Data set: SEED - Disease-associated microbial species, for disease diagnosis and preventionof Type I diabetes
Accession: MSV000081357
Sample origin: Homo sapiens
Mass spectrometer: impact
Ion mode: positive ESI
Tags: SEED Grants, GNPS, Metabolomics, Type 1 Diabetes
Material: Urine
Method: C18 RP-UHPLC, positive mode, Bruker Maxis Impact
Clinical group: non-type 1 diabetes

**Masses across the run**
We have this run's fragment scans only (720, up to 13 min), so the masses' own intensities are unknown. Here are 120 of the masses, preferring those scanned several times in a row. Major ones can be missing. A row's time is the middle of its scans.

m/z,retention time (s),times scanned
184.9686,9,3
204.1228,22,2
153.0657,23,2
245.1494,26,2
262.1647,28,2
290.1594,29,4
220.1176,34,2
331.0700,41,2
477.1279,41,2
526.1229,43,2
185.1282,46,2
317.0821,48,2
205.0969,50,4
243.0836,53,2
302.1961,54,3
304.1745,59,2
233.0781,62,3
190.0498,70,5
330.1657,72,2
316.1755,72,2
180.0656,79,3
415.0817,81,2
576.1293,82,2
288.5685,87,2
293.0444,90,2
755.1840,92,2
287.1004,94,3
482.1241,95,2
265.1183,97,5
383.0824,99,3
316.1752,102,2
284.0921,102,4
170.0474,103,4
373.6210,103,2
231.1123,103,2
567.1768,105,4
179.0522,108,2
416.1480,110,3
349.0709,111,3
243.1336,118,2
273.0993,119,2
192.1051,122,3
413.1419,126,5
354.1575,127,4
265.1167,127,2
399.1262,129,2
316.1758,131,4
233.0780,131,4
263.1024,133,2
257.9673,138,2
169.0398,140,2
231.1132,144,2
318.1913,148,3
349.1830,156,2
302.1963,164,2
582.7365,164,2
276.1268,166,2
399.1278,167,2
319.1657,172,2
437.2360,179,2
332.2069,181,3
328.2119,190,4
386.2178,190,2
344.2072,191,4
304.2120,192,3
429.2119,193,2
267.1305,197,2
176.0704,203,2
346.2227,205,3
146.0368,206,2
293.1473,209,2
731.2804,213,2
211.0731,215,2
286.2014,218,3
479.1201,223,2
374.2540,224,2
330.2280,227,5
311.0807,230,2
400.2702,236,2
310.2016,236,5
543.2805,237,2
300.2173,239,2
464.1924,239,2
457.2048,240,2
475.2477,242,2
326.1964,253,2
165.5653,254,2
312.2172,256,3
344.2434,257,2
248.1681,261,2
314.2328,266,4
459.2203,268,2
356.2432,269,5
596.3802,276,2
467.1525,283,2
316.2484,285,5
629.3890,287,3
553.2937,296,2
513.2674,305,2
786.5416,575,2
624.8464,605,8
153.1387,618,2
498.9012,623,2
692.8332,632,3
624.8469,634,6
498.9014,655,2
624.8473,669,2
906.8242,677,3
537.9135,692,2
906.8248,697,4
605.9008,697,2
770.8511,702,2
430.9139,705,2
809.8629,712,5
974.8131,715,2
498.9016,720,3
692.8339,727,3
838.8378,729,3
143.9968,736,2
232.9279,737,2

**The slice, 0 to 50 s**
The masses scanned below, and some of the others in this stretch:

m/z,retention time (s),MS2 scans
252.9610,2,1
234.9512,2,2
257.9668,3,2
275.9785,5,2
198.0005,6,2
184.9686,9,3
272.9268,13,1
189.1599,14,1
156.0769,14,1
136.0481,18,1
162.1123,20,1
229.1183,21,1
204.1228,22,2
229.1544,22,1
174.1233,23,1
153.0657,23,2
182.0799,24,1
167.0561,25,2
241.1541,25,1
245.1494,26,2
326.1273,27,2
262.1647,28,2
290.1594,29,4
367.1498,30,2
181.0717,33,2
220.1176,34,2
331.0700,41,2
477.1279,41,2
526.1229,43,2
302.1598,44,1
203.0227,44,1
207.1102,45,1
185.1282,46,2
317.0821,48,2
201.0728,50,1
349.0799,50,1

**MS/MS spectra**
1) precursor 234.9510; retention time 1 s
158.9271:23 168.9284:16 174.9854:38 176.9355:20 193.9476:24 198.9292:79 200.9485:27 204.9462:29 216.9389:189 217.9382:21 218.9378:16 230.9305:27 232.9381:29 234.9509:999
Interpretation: Reads as inorganic or metal-containing ion. Estimated probability 0.80.

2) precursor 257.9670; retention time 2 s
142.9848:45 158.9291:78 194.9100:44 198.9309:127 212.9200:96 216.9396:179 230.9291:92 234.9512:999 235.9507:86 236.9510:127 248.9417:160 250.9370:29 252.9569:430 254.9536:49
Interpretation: Reads as inorganic or metal-containing ion. Estimated probability 0.80.

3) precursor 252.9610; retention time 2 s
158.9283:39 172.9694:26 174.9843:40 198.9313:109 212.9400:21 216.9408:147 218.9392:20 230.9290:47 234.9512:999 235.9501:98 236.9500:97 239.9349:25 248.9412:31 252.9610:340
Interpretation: Reads as inorganic or metal-containing ion. Estimated probability 0.80.

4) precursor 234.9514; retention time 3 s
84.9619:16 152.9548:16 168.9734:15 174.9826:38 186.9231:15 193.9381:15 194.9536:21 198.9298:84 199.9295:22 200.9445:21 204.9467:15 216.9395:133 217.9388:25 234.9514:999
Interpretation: Reads as inorganic or metal-containing ion. Estimated probability 0.80.

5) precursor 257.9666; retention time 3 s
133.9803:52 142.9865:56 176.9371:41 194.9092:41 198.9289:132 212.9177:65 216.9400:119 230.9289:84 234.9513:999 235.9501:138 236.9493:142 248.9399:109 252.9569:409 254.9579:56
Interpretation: Reads as inorganic or metal-containing ion. Estimated probability 0.80.

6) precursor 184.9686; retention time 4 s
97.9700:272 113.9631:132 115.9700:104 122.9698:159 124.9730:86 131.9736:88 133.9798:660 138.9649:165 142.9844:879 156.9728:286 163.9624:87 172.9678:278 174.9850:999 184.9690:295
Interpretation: Reads as inorganic or metal-containing ion. Estimated probability 0.80.

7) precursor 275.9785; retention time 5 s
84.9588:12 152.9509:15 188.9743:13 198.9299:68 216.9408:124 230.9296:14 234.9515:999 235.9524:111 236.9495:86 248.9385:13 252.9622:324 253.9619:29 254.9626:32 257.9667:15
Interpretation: Reads as inorganic or metal-containing ion. Estimated probability 0.80.

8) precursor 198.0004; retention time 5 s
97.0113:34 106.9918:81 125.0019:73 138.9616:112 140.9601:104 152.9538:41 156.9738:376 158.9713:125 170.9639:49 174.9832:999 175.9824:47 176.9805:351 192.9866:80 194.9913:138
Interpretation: Reads as inorganic or metal-containing ion. Estimated probability 0.80.

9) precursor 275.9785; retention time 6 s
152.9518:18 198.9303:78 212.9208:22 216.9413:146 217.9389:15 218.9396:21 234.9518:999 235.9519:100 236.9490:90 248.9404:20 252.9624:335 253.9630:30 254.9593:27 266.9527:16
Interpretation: Reads as inorganic or metal-containing ion. Estimated probability 0.80.

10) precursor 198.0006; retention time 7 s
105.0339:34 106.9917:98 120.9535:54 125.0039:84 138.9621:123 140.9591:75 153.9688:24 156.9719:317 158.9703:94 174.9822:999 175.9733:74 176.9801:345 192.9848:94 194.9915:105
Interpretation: Reads as inorganic or metal-containing ion. Estimated probability 0.80.

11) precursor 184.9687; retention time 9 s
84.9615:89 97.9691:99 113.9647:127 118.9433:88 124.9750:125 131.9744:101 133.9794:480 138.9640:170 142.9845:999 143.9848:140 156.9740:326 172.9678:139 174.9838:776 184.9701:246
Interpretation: Reads as inorganic or metal-containing ion. Estimated probability 0.80.

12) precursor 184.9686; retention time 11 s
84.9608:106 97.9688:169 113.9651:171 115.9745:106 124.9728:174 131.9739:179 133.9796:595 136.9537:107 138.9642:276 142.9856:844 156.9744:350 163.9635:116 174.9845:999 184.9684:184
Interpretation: Reads as inorganic or metal-containing ion. Estimated probability 0.80.

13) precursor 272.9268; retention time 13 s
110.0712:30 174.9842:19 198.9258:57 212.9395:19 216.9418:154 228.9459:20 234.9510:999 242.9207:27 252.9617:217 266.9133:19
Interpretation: Reads as inorganic or metal-containing ion. Estimated probability 0.80.

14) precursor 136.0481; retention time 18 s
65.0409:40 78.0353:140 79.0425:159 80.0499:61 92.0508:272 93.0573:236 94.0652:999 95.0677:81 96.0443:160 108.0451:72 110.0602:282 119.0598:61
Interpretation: Unknown.

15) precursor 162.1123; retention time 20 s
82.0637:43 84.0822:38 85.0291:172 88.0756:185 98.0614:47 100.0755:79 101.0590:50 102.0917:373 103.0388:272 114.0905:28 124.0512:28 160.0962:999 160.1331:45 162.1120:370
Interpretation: Losses from the precursor: C3H9N to 103.0388, C2H4O2 to 102.0917. Composition C7H16NO3+; not identified further. Estimated probability 0.98. Class: Organonitrogen compounds. A better scan would help confirm this.

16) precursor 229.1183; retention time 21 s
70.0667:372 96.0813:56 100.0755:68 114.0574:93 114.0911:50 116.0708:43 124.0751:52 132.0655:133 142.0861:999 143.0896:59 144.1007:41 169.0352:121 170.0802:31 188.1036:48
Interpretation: C10H17N2O4+; most likely C10H16N2O4 as [M+H]+. No structure assigned. Estimated probability 0.82.

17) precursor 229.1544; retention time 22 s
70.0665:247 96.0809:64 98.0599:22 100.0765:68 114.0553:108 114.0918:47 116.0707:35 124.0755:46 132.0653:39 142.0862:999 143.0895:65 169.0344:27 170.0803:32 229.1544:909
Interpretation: [M]+ of C11H21N2O3; best candidate, uncertain: Tmap, CC(C(=O)N1CCCC1C(=O)[O-])[N+](C)(C)C. Estimated probability 0.67.
Candidates, with the chance of each:
Tmap, CC(C(=O)N1CCCC1C(=O)[O-])[N+](C)(C)C as [M]+ (0.67)
C[N+](C)(C)CCC(=O)N1CCCC1C(=O)O as [M]+ (in silico) (0.03)
not listed (0.30)

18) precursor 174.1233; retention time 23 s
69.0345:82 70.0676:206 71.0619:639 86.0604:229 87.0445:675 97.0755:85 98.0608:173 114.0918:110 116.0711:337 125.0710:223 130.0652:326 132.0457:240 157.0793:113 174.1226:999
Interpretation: C7H16N3O2+; most likely C7H15N3O2 as [M+H]+. No structure assigned. A better scan would help confirm this. Estimated probability 0.92.

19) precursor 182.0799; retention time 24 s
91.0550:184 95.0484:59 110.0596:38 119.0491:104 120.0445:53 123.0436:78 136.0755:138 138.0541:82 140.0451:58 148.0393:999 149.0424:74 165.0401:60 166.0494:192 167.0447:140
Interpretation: Losses from the precursor: CH2O2 to 136.0755. Fragments with one fitting formula: 140.0451 C5H6N3O2+, 91.0550 C7H7+. Possible markers: 91.0550 (benzyl or tropylium).

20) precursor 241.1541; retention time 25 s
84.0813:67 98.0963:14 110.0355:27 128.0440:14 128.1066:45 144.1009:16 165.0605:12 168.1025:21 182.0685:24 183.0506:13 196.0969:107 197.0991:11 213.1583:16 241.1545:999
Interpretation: Losses from the precursor: CO to 213.1583, C2H7N to 196.0969. Fragments with one fitting formula: 168.1025 C9H14NO2+, 98.0963 C6H12N+, 84.0813 C5H10N+. Possible markers: 84.0813 (lysine or pipecolate immonium). Tentative formulas, best first: C12H21N2O3+, score 0.17.

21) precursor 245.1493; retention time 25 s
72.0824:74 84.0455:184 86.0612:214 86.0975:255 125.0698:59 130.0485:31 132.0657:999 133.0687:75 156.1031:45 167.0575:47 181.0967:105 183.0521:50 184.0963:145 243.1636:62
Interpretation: Tentatively CC(C)CC(N)C(=O)N1CC(O)CC1C(=O)O or a related isomer (C11H20N2O4, [M+H]+). A better scan would help confirm this. Estimated probability 0.64.

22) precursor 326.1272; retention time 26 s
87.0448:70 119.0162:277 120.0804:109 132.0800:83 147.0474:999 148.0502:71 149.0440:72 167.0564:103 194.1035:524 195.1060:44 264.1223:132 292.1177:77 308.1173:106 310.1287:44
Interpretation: Losses from the precursor: H2O to 308.1173. C12H24NO7S+; most likely C12H23NO7S as [M+H]+. No structure assigned. A better scan would help confirm this. Estimated probability 0.79.

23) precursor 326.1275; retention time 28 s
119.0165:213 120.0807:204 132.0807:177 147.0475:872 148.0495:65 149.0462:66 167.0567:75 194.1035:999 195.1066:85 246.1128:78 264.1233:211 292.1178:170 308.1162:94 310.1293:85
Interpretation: C12H24NO7S+; most likely C12H23NO7S as [M+H]+. No structure assigned. A better scan would help confirm this. Estimated probability 0.75.

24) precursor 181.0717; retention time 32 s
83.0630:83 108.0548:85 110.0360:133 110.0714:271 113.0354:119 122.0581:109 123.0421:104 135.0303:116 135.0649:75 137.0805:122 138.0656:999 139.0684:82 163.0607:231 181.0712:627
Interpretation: Losses from the precursor: H2O to 163.0607, HNCO to 138.0656, C2H6O to 135.0303. Likely Theobromine, Cn1cnc2c1c(=O)[nH]c(=O)n2C (C7H8N4O2, [M+H]+). Estimated probability 0.81.
Candidates for C7H8N4O2 [M+H]+, with the chance of each:
Theobromine, Cn1cnc2c1c(=O)[nH]c(=O)n2C (0.81)
not listed (0.19)

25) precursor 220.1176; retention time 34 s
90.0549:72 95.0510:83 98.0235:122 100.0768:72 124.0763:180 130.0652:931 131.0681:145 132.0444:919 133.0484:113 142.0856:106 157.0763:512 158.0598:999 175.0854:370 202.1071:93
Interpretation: Composition C9H18NO5+; not identified further. Estimated probability 0.96.

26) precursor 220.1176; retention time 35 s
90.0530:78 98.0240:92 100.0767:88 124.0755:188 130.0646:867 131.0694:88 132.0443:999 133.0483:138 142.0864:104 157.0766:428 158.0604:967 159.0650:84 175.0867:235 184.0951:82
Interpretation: Likely pantothenic acid, CC(C)(CO)C(O)C(=O)NCCC(=O)O (C9H17NO5, [M+H]+). A better scan would help confirm this. Estimated probability 0.76.
Candidates for C9H17NO5 [M+H]+, with the chance of each:
pantothenic acid, CC(C)(CO)C(O)C(=O)NCCC(=O)O (0.76)
3-[(3,5-dihydroxy-3-methylpentanoyl)amino]propanoic acid, CC(O)(CCO)CC(=O)NCCC(=O)O (0.03)
not listed (0.21)

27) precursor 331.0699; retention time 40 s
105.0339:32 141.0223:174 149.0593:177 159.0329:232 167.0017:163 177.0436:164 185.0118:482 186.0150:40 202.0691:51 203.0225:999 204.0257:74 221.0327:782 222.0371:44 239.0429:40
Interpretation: Reads as metal adduct ion. Estimated probability 0.62.

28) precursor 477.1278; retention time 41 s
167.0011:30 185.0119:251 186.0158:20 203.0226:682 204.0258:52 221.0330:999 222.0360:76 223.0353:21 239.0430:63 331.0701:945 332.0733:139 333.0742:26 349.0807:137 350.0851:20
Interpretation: Reads as metal adduct ion. Estimated probability 0.73.

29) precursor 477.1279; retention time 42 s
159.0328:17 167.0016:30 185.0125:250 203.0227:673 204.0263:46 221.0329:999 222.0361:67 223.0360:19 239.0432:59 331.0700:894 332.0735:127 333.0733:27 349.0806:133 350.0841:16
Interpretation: Reads as metal adduct ion. Estimated probability 0.73.

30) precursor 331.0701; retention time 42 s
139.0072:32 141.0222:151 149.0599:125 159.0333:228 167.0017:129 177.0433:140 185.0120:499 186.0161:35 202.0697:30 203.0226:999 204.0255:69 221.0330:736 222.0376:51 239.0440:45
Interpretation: Reads as metal adduct ion. Estimated probability 0.62.

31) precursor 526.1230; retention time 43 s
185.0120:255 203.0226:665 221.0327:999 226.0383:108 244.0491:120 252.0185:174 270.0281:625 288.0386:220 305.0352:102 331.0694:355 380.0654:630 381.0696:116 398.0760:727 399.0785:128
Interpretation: Losses from the precursor: C6H10O4 to 380.0654. Tentative formulas, best first: C19H28NO14S+, score 0.19.

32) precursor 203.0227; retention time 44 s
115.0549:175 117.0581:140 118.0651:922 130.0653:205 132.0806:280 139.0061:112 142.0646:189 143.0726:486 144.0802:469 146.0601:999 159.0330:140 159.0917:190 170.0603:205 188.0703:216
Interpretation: Losses from the precursor: CO2 to 159.0330, CH2O2 + H2O to 139.0061.

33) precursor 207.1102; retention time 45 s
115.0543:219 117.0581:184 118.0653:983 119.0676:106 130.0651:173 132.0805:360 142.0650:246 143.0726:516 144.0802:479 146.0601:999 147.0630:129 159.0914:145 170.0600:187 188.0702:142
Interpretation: Composition C9H16N2NaO2+; not identified further. Another ion of the same compound would help confirm this. Some main peaks are unassigned, so the spectrum may be mixed.

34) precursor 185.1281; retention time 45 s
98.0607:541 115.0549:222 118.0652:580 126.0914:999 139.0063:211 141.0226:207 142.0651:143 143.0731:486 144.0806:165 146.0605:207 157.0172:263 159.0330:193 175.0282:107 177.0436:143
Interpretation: Likely N-[3-(2-oxopyrrolidin-1-yl)propyl]acetamide, CC(=O)NCCCN1CCCC1=O (C9H16N2O2, [M+H]+). Some main peaks are unassigned, so the spectrum may be mixed.

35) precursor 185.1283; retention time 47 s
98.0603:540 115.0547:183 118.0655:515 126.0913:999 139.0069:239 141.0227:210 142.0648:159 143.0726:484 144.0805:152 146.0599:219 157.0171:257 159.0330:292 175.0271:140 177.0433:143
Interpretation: Ion formula probably C9H17N2O2+. A better scan would help confirm this. Some main peaks are unassigned, so the spectrum may be mixed.

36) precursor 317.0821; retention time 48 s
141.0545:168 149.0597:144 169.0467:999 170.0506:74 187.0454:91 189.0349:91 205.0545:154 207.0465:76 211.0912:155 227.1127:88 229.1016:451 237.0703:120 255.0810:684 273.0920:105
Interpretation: Losses from the precursor: CO2 to 273.0920. Fragments with one fitting formula: 141.0545 C7H9O3+.

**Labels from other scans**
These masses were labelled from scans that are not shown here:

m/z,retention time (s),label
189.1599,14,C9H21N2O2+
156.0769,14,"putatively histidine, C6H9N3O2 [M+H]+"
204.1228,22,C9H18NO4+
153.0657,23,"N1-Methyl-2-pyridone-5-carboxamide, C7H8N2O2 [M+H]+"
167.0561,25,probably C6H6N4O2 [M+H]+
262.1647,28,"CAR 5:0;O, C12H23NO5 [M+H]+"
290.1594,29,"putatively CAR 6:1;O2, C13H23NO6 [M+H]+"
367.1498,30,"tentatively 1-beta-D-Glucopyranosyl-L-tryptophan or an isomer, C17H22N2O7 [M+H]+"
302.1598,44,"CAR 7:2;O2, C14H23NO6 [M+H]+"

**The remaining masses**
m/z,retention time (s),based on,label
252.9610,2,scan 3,probably an inorganic or metal-containing ion
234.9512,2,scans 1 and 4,probably an inorganic or metal-containing ion
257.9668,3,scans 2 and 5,probably an inorganic or metal-containing ion
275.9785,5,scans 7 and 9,probably an inorganic or metal-containing ion
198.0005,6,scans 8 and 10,probably an inorganic or metal-containing ion
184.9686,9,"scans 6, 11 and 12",probably an inorganic or metal-containing ion
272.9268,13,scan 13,probably an inorganic or metal-containing ion
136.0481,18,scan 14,unlabelled
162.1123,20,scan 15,probably C7H16NO3+
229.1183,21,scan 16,probably C10H16N2O4 [M+H]+
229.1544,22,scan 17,"tentatively Tmap, C11H21N2O3 [M]+"
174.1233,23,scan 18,probably C7H15N3O2 [M+H]+
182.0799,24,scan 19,unlabelled
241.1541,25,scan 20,unlabelled
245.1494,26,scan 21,"tentatively CC(C)CC(N)C(=O)N1CC(O)CC1C(=O)O or an isomer, C11H20N2O4 [M+H]+"
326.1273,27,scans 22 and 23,probably C12H23NO7S [M+H]+
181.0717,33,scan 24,"likely Theobromine, C7H8N4O2 [M+H]+"
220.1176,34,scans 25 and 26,"likely pantothenic acid, C9H17NO5 [M+H]+"
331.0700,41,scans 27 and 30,probably a metal adduct ion
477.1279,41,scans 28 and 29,probably a metal adduct ion
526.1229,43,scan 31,unlabelled
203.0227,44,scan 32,unlabelled
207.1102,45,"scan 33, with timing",probably [M+Na]+ of the molecule that gives 185.1282 (likely N-[3-(2-oxopyrrolidin-1-yl)propyl]acetamide)
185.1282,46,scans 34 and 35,"likely N-[3-(2-oxopyrrolidin-1-yl)propyl]acetamide, C9H16N2O2 [M+H]+ (the spectrum may be mixed)"
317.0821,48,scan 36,unlabelled
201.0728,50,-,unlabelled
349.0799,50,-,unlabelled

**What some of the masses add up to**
- At 46 s, 2 masses probably come from one molecule, likely N-[3-(2-oxopyrrolidin-1-yl)propyl]acetamide (C9H16N2O2): 185.1282 [M+H]+ and 207.1102 [M+Na]+.